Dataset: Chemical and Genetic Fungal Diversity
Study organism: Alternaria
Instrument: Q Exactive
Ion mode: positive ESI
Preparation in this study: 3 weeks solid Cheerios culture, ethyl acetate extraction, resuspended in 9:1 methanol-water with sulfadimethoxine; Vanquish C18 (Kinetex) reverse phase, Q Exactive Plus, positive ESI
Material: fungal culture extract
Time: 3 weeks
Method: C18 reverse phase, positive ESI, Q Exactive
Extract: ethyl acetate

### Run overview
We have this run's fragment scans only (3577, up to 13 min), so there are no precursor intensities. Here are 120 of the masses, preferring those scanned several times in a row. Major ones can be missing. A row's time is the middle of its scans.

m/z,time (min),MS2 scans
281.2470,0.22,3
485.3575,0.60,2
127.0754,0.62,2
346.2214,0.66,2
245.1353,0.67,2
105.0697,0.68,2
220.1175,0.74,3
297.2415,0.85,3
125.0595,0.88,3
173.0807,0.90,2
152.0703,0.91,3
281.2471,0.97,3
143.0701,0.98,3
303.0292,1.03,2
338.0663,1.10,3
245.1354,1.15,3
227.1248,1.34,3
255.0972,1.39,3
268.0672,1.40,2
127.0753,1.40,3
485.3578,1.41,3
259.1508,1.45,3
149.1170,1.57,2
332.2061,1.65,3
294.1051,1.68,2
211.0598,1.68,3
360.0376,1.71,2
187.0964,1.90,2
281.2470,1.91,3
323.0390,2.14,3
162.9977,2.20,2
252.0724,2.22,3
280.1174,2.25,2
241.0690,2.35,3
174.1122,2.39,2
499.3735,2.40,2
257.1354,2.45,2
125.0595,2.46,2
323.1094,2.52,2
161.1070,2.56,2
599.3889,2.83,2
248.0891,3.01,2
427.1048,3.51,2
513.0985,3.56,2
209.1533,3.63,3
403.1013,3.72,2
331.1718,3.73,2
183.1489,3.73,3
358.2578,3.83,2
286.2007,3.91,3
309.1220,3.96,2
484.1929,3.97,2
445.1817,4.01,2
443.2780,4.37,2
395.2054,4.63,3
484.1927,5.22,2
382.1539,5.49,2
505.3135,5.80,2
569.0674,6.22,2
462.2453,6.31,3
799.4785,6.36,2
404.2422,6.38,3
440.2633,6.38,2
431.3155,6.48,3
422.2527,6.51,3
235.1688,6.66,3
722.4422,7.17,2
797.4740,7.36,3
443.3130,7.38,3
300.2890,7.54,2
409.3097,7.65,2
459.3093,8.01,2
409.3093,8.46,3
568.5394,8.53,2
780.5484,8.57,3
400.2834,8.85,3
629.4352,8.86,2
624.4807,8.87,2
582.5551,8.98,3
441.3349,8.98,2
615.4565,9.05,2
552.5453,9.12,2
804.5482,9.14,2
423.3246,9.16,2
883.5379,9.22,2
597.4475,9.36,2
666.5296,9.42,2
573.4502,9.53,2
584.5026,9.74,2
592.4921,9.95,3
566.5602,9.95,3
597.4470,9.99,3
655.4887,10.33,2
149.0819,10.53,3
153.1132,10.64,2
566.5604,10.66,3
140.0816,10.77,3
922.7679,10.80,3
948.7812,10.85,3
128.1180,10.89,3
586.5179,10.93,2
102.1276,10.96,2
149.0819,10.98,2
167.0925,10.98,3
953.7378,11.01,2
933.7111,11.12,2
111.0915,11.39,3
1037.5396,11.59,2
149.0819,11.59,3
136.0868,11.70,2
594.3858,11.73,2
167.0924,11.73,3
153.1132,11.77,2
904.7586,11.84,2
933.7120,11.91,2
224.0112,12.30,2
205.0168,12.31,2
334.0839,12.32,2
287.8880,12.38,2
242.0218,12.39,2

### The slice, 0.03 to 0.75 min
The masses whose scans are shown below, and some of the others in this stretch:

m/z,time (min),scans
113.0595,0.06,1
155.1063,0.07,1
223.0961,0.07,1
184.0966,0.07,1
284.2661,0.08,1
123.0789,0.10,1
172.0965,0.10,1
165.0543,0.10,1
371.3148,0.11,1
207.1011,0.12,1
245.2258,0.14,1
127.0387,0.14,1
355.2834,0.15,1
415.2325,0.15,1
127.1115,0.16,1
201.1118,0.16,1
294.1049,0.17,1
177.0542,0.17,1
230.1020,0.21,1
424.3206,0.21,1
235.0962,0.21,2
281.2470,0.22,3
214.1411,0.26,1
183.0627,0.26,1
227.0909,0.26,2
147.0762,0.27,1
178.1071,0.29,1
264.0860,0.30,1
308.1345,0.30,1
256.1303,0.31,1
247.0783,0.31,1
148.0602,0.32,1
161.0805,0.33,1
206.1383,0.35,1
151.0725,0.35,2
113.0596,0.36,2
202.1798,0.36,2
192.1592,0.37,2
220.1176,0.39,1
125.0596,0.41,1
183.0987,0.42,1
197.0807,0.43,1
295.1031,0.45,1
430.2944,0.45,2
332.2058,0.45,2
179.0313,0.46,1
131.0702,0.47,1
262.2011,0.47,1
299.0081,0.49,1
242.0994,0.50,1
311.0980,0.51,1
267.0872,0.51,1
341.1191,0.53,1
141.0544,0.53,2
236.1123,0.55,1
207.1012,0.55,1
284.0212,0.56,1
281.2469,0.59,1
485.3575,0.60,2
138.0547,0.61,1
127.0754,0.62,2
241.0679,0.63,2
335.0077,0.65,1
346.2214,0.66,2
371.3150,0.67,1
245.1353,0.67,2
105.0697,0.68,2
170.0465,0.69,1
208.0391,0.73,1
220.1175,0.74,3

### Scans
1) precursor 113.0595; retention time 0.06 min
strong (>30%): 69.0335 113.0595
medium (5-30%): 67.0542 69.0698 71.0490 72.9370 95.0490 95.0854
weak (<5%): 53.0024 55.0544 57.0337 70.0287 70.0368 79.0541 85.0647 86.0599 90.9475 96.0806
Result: Composition C6H9O2+; not identified further. Confidence 1.00.
Annotated peaks: 113.0595 = C6H9O2+ precursor; 95.0490 = C6H7O+; 85.0647 = C5H9O+; 71.0490 = C4H7O+; 69.0698 = C5H9+; 69.0335 = C4H5O+; 67.0542 = C5H7+; 57.0337 = C3H5O+
Possible structures for C6H10O3 [M+H-H2O]+ (probability): (Hydroxyethyl)methacrylate, C=C(C)C(=O)OCCO (0.14); not listed (0.86)

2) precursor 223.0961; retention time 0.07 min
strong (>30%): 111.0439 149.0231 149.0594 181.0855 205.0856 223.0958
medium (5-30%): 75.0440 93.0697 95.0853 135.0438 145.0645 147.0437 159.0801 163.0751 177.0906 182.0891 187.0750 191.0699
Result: Composition C12H15O4+; not identified further. Confidence 1.00.
Annotated peaks: 223.0958 = C12H15O4+ precursor; 205.0856 = C12H13O3+; 191.0699 = C11H11O3+; 187.0750 = C12H11O2+; 181.0855 = C10H13O3+; 177.0906 = C11H13O2+; 163.0751 = C10H11O2+; 159.0801 = C11H11O+; 149.0594 = C9H9O2+; 149.0231 = C8H5O3+; 147.0437 = C9H7O2+; 145.0645 = C10H9O+; 135.0438 = C8H7O2+; 111.0439 = C6H7O2+; 95.0853 = C7H11+; 93.0697 = C7H9+; 75.0440 = C3H7O2+

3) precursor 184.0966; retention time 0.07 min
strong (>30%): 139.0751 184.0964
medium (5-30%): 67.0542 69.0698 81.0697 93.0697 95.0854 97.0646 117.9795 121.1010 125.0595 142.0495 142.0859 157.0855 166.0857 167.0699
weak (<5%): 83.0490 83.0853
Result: Composition C9H14NO3+; not identified further. Confidence 1.00.
Annotated peaks: 184.0964 = C9H14NO3+ precursor; 167.0699 = C9H11O3+; 166.0857 = C9H12NO2+; 157.0855 = C8H13O3+; 139.0751 = C8H11O2+; 125.0595 = C7H9O2+; 97.0646 = C6H9O+; 95.0854 = C7H11+; 93.0697 = C7H9+; 83.0853 = C6H11+; 83.0490 = C5H7O+; 81.0697 = C6H9+; 69.0698 = C5H9+; 67.0542 = C5H7+

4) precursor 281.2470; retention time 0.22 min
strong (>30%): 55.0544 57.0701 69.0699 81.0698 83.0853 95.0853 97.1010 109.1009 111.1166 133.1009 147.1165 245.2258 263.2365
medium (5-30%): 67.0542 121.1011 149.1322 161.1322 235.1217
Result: Composition C18H33O2+; not identified further. Confidence 1.00. Likely class: Fatty Acyls.
Annotated peaks: 263.2365 = C18H31O+; 245.2258 = C18H29+; 149.1322 = C11H17+; 147.1165 = C11H15+; 133.1009 = C10H13+; 121.1011 = C9H13+; 111.1166 = C8H15+; 109.1009 = C8H13+; 97.1010 = C7H13+; 95.0853 = C7H11+; 83.0853 = C6H11+; 81.0698 = C6H9+; 69.0699 = C5H9+; 67.0542 = C5H7+; 57.0701 = C4H9+; 55.0544 = C4H7+

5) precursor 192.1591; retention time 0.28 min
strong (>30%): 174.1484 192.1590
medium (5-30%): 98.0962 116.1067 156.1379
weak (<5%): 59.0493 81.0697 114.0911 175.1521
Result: C9H21NO3, seen as [M+H]+. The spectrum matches Triisopropanolamine, N(CC(C)O)(CC(C)O)CC(C)O (MSI level 2).
Annotated peaks: 192.1590 = C9H22NO3+ precursor; 174.1484 = C9H20NO2+; 156.1379 = C9H18NO+; 116.1067 = C6H14NO+; 114.0911 = C6H12NO+; 98.0962 = C6H12N+; 81.0697 = C6H9+; 59.0493 = C3H7O+

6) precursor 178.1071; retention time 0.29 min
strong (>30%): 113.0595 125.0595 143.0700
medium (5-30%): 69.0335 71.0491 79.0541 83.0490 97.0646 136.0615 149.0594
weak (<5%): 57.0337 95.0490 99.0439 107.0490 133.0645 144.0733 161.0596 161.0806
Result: Ion C7H16NO4+, likely [M+NH4]+ of C7H12O4; structure open. Confidence 0.98.
Annotated peaks: 161.0806 = C7H13O4+; 143.0700 = C7H11O3+; 125.0595 = C7H9O2+; 113.0595 = C6H9O2+; 99.0439 = C5H7O2+; 97.0646 = C6H9O+; 95.0490 = C6H7O+; 83.0490 = C5H7O+; 79.0541 = C6H7+; 71.0491 = C4H7O+; 69.0335 = C4H5O+; 57.0337 = C3H5O+

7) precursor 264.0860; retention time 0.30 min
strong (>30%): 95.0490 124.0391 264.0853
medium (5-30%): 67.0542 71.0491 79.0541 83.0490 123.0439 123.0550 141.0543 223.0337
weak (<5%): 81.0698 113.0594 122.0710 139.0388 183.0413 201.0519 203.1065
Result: Ion formula probably C13H14NO5+. Confidence 0.59.
Annotated peaks: 264.0853 = C13H14NO5+ precursor; 141.0543 = C7H9O3+; 139.0388 = C7H7O3+; 124.0391 = C6H6NO2+; 123.0439 = C7H7O2+; 113.0594 = C6H9O2+; 95.0490 = C6H7O+; 83.0490 = C5H7O+; 81.0698 = C6H9+; 79.0541 = C6H7+; 71.0491 = C4H7O+; 67.0542 = C5H7+

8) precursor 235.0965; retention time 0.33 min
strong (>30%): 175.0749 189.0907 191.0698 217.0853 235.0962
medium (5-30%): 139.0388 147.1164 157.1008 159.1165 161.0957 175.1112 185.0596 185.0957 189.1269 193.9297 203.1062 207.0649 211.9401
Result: Ion C13H15O4+, likely [M+H]+ of C13H14O4; structure open. Confidence 0.80.
Annotated peaks: 235.0962 = C13H15O4+ precursor; 217.0853 = C13H13O3+; 207.0649 = C11H11O4+; 191.0698 = C11H11O3+; 189.0907 = C12H13O2+; 185.0596 = C12H9O2+; 175.0749 = C11H11O2+; 161.0957 = C11H13O+; 157.1008 = C12H13+; 147.1164 = C11H15+; 139.0388 = C7H7O3+

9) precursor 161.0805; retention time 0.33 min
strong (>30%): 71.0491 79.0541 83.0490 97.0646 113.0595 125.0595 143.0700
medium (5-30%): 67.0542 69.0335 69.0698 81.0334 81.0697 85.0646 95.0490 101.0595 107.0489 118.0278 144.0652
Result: Comes out with scan 6, and together they fit one molecule, C7H12O4, as [M+NH4]+ there and [M+H]+ here. The ion is then C7H13O4+.
Annotated peaks: 143.0700 = C7H11O3+; 125.0595 = C7H9O2+; 113.0595 = C6H9O2+; 107.0489 = C7H7O+; 101.0595 = C5H9O2+; 97.0646 = C6H9O+; 95.0490 = C6H7O+; 85.0646 = C5H9O+; 83.0490 = C5H7O+; 81.0697 = C6H9+; 81.0334 = C5H5O+; 79.0541 = C6H7+; 71.0491 = C4H7O+; 69.0698 = C5H9+; 69.0335 = C4H5O+; 67.0542 = C5H7+

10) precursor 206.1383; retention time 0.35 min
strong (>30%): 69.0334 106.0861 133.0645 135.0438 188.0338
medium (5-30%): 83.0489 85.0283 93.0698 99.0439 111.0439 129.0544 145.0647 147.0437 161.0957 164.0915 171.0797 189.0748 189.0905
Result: Ion C9H20NO4+, likely [M+H]+ of C9H19NO4; structure open.

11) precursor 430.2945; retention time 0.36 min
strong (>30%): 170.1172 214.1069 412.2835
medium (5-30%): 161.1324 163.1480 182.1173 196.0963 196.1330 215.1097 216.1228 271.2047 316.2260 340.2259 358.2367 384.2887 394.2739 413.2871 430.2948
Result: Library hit: CCC(C)c1c(O)c(C(=O)C2C3C(C)CC(C)CC3C=CC2C2(C)OC2C)c(O)n1C; C26H39NO4; [M+H]+.
Annotated peaks: 430.2948 = C26H40NO4+ precursor; 412.2835 = C26H38NO3+; 394.2739 = C26H36NO2+; 384.2887 = C25H38NO2+; 358.2367 = C22H32NO3+; 340.2259 = C22H30NO2+; 316.2260 = C20H30NO2+; 214.1069 = C10H16NO4+; 196.1330 = C11H18NO2+; 196.0963 = C10H14NO3+; 182.1173 = C10H16NO2+; 170.1172 = C9H16NO2+; 163.1480 = C12H19+; 161.1324 = C12H17+

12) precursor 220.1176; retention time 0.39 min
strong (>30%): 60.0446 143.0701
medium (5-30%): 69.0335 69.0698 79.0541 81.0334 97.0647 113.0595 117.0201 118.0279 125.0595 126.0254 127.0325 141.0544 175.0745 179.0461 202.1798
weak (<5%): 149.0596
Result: Composition C9H18NO5+; not identified further. Confidence 0.97.
Annotated peaks: 149.0596 = C9H9O2+; 143.0701 = C7H11O3+; 141.0544 = C7H9O3+; 125.0595 = C7H9O2+; 118.0279 = C7H4NO+; 113.0595 = C6H9O2+; 97.0647 = C6H9O+; 81.0334 = C5H5O+; 79.0541 = C6H7+; 69.0698 = C5H9+; 69.0335 = C4H5O+; 60.0446 = C2H6NO+

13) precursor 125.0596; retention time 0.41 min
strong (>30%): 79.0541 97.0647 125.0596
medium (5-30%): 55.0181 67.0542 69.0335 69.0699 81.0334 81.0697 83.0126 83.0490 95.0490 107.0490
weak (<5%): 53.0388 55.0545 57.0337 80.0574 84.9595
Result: Composition C7H9O2+; not identified further. Confidence 1.00.
Annotated peaks: 125.0596 = C7H9O2+ precursor; 107.0490 = C7H7O+; 97.0647 = C6H9O+; 95.0490 = C6H7O+; 83.0490 = C5H7O+; 83.0126 = C4H3O2+; 81.0697 = C6H9+; 81.0334 = C5H5O+; 79.0541 = C6H7+; 69.0699 = C5H9+; 69.0335 = C4H5O+; 67.0542 = C5H7+; 57.0337 = C3H5O+; 55.0545 = C4H7+; 55.0181 = C3H3O+; 53.0388 = C4H5+

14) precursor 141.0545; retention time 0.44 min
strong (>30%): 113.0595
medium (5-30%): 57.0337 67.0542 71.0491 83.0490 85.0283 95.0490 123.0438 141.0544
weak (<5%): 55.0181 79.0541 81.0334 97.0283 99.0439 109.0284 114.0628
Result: Composition C7H9O3+; not identified further. Confidence 1.00.
Annotated peaks: 141.0544 = C7H9O3+ precursor; 123.0438 = C7H7O2+; 113.0595 = C6H9O2+; 95.0490 = C6H7O+; 85.0283 = C4H5O2+; 83.0490 = C5H7O+; 71.0491 = C4H7O+; 67.0542 = C5H7+; 57.0337 = C3H5O+

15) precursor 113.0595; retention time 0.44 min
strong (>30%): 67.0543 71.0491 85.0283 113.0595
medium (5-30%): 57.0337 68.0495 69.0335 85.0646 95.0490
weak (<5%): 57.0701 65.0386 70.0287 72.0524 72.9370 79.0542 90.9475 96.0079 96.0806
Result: Composition C6H9O2+; not identified further. Confidence 1.00.
Annotated peaks: 113.0595 = C6H9O2+ precursor; 95.0490 = C6H7O+; 85.0646 = C5H9O+; 85.0283 = C4H5O2+; 71.0491 = C4H7O+; 69.0335 = C4H5O+; 67.0543 = C5H7+; 57.0337 = C3H5O+

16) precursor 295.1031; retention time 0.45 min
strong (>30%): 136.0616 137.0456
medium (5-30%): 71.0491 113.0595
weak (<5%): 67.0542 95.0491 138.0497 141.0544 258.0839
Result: Ion C12H15N4O5+, likely [M+H]+ of C12H14N4O5; structure open. Confidence 0.98.
Annotated peaks: 141.0544 = C7H9O3+; 137.0456 = C5H5N4O+; 113.0595 = C6H9O2+; 71.0491 = C4H7O+; 67.0542 = C5H7+

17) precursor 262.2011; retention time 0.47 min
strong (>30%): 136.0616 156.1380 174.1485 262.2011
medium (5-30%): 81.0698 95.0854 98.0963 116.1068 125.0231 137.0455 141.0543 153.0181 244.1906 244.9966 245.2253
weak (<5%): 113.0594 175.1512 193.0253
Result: Composition C13H28NO4+; not identified further. Confidence 0.93.
Annotated peaks: 262.2011 = C13H28NO4+ precursor; 244.1906 = C13H26NO3+; 174.1485 = C9H20NO2+; 156.1380 = C9H18NO+; 141.0543 = C7H9O3+; 116.1068 = C6H14NO+; 113.0594 = C6H9O2+; 98.0963 = C6H12N+; 95.0854 = C7H11+; 81.0698 = C6H9+

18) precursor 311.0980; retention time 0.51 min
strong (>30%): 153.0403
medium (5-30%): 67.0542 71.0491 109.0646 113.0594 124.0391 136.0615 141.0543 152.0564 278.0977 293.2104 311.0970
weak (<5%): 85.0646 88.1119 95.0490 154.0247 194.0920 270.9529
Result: Ion formula probably C12H15N4O6+. Confidence 0.72.
Annotated peaks: 311.0970 = C12H15N4O6+ precursor; 194.0920 = C9H12N3O2+; 153.0403 = C5H5N4O2+; 141.0543 = C7H9O3+; 124.0391 = C6H6NO2+; 113.0594 = C6H9O2+; 109.0646 = C7H9O+; 95.0490 = C6H7O+; 71.0491 = C4H7O+; 67.0542 = C5H7+
Possible structures for C12H14N4O6 [M+H]+ (probability): O=c1[nH]c(=O)c2ncn(C3OC4(CO)CCOC4C3O)c2[nH]1 (0.14); O=c1[nH]c(=O)c2ncn(C3OC(C4CCO4)C(O)C3O)c2[nH]1 (0.03); not listed (0.83)

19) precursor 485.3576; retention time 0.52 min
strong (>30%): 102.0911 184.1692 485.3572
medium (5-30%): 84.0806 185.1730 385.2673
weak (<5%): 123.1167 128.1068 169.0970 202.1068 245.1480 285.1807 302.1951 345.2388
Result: Ion C26H49N2O6+, likely [M+H]+ of C26H48N2O6; structure open. Confidence 0.97.
Annotated peaks: 485.3572 = C26H49N2O6+ precursor; 184.1692 = C11H22NO+; 102.0911 = C5H12NO+; 84.0806 = C5H10N+
Possible structures for C26H48N2O6 [M+H]+ (probability): CC1(C)CC(OC(=O)CCC(=O)OC2CC(C)(C)N(CCO)C(C)(C)C2)CC(C)(C)N1CCO (0.49); CCON1C(C)(C)CC(OC(=O)CCC(=O)OC2CC(C)(C)N(OCC)C(C)(C)C2)CC1(C)C (0.05); not listed (0.46)

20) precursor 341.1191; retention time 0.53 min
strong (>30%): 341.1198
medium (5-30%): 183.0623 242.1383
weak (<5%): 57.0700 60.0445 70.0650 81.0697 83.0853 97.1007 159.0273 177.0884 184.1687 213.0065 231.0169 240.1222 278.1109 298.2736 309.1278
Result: Small ions: 97.1007 C7H13+, 83.0853 C6H11+, 81.0697 C6H9+, 70.0650 C4H8N+, 60.0445 C2H6NO+, 57.0700 C4H9+. Possible markers: 70.0650 (proline immonium).

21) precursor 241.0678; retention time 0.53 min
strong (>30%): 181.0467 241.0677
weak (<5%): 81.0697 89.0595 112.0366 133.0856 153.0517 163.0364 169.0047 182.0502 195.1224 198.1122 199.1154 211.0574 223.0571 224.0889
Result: Composition C9H14NaO6+; not identified further. Confidence 0.99.
Annotated peaks: 241.0677 = C9H14NaO6+ precursor; 223.0571 = C9H12NaO5+; 181.0467 = C7H10NaO4+; 163.0364 = C7H8NaO3+; 89.0595 = C4H9O2+
Possible structures for C9H14O6 [M+Na]+ (probability): triacetin, CC(=O)OCC(COC(C)=O)OC(C)=O (0.10); CC(=O)OC1CC(CO)C(=O)C(O)C1O (in silico) (0.03); not listed (0.87)

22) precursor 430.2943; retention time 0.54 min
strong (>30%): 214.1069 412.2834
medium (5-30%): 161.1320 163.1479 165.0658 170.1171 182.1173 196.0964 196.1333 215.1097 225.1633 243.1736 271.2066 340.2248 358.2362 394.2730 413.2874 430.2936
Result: Level 2: C26H39NO4 | [M+H]+ | CC1(C2C=CC3CC(C)CC(C)C3C2C(=O)c2c(O)c(C(C)CC)n(C)c2O)OC1C.
Annotated peaks: 430.2936 = C26H40NO4+ precursor; 412.2834 = C26H38NO3+; 394.2730 = C26H36NO2+; 358.2362 = C22H32NO3+; 243.1736 = C17H23O+; 225.1633 = C17H21+; 214.1069 = C10H16NO4+; 196.1333 = C11H18NO2+; 196.0964 = C10H14NO3+; 182.1173 = C10H16NO2+; 170.1171 = C9H16NO2+; 163.1479 = C12H19+; 161.1320 = C12H17+

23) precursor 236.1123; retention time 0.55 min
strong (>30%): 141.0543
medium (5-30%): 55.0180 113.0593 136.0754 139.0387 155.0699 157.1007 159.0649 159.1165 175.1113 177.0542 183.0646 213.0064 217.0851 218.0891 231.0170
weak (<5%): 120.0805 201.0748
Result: Ion C9H18NO6+, likely [M+NH4]+ of C9H14O6; structure open. Confidence 0.97.
Annotated peaks: 201.0748 = C9H13O5+; 183.0646 = C9H11O4+; 159.0649 = C7H11O4+; 155.0699 = C8H11O3+; 141.0543 = C7H9O3+; 139.0387 = C7H7O3+; 113.0593 = C6H9O2+; 55.0180 = C3H3O+

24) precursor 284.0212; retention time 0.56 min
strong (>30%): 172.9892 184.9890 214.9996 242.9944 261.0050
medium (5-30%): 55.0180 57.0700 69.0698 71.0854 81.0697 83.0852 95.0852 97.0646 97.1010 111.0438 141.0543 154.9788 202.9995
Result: Reads as iron adduct ion (FeC10H14NO5+). Confidence 0.75.

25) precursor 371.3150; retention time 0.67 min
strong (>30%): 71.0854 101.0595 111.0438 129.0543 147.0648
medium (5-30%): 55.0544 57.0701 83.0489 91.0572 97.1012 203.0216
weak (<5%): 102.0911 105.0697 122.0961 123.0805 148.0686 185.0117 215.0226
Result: Formula C22H42O4, ion [M+H]+. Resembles Di(2-ethylhexyl) adipate (O=C(CCCCC(=O)OCC(CC)CCCC)OCC(CC)CCCC) but not peak for peak; possibly an isomer.
Annotated peaks: 147.0648 = C6H11O4+; 129.0543 = C6H9O3+; 111.0438 = C6H7O2+; 101.0595 = C5H9O2+; 83.0489 = C5H7O+; 71.0854 = C5H11+; 57.0701 = C4H9+; 55.0544 = C4H7+

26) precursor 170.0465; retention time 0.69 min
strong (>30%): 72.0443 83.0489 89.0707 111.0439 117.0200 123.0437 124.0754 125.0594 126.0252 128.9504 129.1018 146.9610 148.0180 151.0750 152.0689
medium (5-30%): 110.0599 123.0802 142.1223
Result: Small ions: 111.0439 C6H7O2+, 110.0599 C6H8NO+, 83.0489 C5H7O+, 72.0443 C3H6NO+.

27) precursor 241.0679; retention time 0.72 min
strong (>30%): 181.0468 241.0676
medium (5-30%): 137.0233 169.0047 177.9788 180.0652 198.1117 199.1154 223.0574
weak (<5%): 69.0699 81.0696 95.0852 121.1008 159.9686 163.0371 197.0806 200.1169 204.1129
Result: Appears at about the same time as scan 23, and together they fit one molecule, C9H14O6, as [M+NH4]+ there and [M+Na]+ here. That would make the ion C9H14NaO6+.
Annotated peaks: 241.0676 = C9H14NaO6+ precursor; 223.0574 = C9H12NaO5+; 181.0468 = C7H10NaO4+; 163.0371 = C7H8NaO3+; 137.0233 = C7H5O3+; 95.0852 = C7H11+; 81.0696 = C6H9+; 69.0699 = C5H9+

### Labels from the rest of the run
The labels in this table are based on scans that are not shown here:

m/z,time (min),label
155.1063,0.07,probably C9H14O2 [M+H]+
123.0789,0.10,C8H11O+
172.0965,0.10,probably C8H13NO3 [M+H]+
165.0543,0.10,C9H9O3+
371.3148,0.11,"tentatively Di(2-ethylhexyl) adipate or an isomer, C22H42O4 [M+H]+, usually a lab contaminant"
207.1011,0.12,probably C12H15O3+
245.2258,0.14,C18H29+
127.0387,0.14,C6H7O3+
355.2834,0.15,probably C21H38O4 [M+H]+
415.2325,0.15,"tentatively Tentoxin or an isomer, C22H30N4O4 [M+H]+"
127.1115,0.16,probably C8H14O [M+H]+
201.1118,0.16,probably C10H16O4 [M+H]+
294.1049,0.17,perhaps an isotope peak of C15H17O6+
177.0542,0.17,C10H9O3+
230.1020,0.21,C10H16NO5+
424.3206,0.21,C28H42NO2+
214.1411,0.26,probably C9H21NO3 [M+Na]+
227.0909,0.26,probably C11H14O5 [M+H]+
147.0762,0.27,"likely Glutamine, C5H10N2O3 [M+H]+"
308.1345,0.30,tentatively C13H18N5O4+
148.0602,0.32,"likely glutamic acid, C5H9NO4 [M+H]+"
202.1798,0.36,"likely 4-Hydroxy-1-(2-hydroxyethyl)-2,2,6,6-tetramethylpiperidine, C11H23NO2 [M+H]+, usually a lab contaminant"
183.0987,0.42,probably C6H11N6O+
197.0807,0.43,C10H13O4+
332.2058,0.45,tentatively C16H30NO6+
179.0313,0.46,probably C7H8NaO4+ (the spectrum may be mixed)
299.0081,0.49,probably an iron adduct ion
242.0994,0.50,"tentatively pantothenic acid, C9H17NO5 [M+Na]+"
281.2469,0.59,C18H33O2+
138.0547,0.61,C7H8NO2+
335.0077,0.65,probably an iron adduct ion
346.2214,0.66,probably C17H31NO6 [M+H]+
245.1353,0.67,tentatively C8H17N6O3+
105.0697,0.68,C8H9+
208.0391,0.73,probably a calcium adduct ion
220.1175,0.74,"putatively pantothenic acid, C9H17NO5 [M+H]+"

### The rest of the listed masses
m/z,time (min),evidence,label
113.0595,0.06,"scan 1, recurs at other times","C6H9O2+ (perhaps background, or a peak's tail)"
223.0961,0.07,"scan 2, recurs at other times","C12H15O4+ (perhaps background, or a peak's tail)"
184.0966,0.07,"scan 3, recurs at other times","C9H14NO3+ (perhaps background, or a peak's tail)"
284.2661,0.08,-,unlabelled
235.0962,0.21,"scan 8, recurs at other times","probably C13H14O4 [M+H]+ (perhaps background, or a peak's tail)"
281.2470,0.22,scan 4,C18H33O2+
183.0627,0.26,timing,probably [M+Na]+ of the molecule that gives 161.0805 (C7H12O4)
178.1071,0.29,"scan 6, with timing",probably [M+NH4]+ of the molecule that gives 161.0805 (C7H12O4)
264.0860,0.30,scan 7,tentatively C13H14NO5+
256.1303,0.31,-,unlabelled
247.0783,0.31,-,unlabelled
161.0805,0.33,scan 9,probably C7H12O4 [M+H]+
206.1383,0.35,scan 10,probably C9H19NO4 [M+H]+
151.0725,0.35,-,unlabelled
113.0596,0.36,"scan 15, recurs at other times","C6H9O2+ (perhaps background, or a peak's tail)"
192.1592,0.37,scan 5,"putatively Triisopropanolamine, C9H21NO3 [M+H]+, usually a lab contaminant"
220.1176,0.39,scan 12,C9H18NO5+
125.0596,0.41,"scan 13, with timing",probably [M+H-2H2O]+ of the molecule that gives 161.0805 (C7H12O4)
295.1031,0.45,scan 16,probably C12H14N4O5 [M+H]+
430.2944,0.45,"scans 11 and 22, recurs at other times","putatively CCC(C)c1c(O)c(C(=O)C2C3C(C)CC(C)CC3C=CC2C2(C)OC2C)c(O)n1C, C26H39NO4 [M+H]+ (perhaps background, or a peak's tail)"
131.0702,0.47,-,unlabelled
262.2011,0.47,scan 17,C13H28NO4+
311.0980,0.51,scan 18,tentatively C12H15N4O6+
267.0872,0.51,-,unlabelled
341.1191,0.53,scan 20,unlabelled
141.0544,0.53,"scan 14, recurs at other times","C7H9O3+ (perhaps background, or a peak's tail)"
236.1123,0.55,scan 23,probably C9H14O6 [M+NH4]+
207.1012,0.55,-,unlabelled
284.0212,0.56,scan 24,probably an iron adduct ion
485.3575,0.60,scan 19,probably C26H48N2O6 [M+H]+
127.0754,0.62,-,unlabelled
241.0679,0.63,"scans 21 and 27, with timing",probably [M+Na]+ of the molecule that gives 236.1123 (C9H14O6)
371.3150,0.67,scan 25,"tentatively Di(2-ethylhexyl) adipate or an isomer, C22H42O4 [M+H]+, usually a lab contaminant"
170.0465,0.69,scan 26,unlabelled

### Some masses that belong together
- At 0.33 min, 4 masses probably come from one molecule, C7H12O4: 161.0805 [M+H]+, 183.0627 [M+Na]+, 178.1071 [M+NH4]+ and 125.0596 [M+H-2H2O]+.
- At 0.55 min, 2 masses probably come from one molecule, C9H14O6: 236.1123 [M+NH4]+ and 241.0679 [M+Na]+.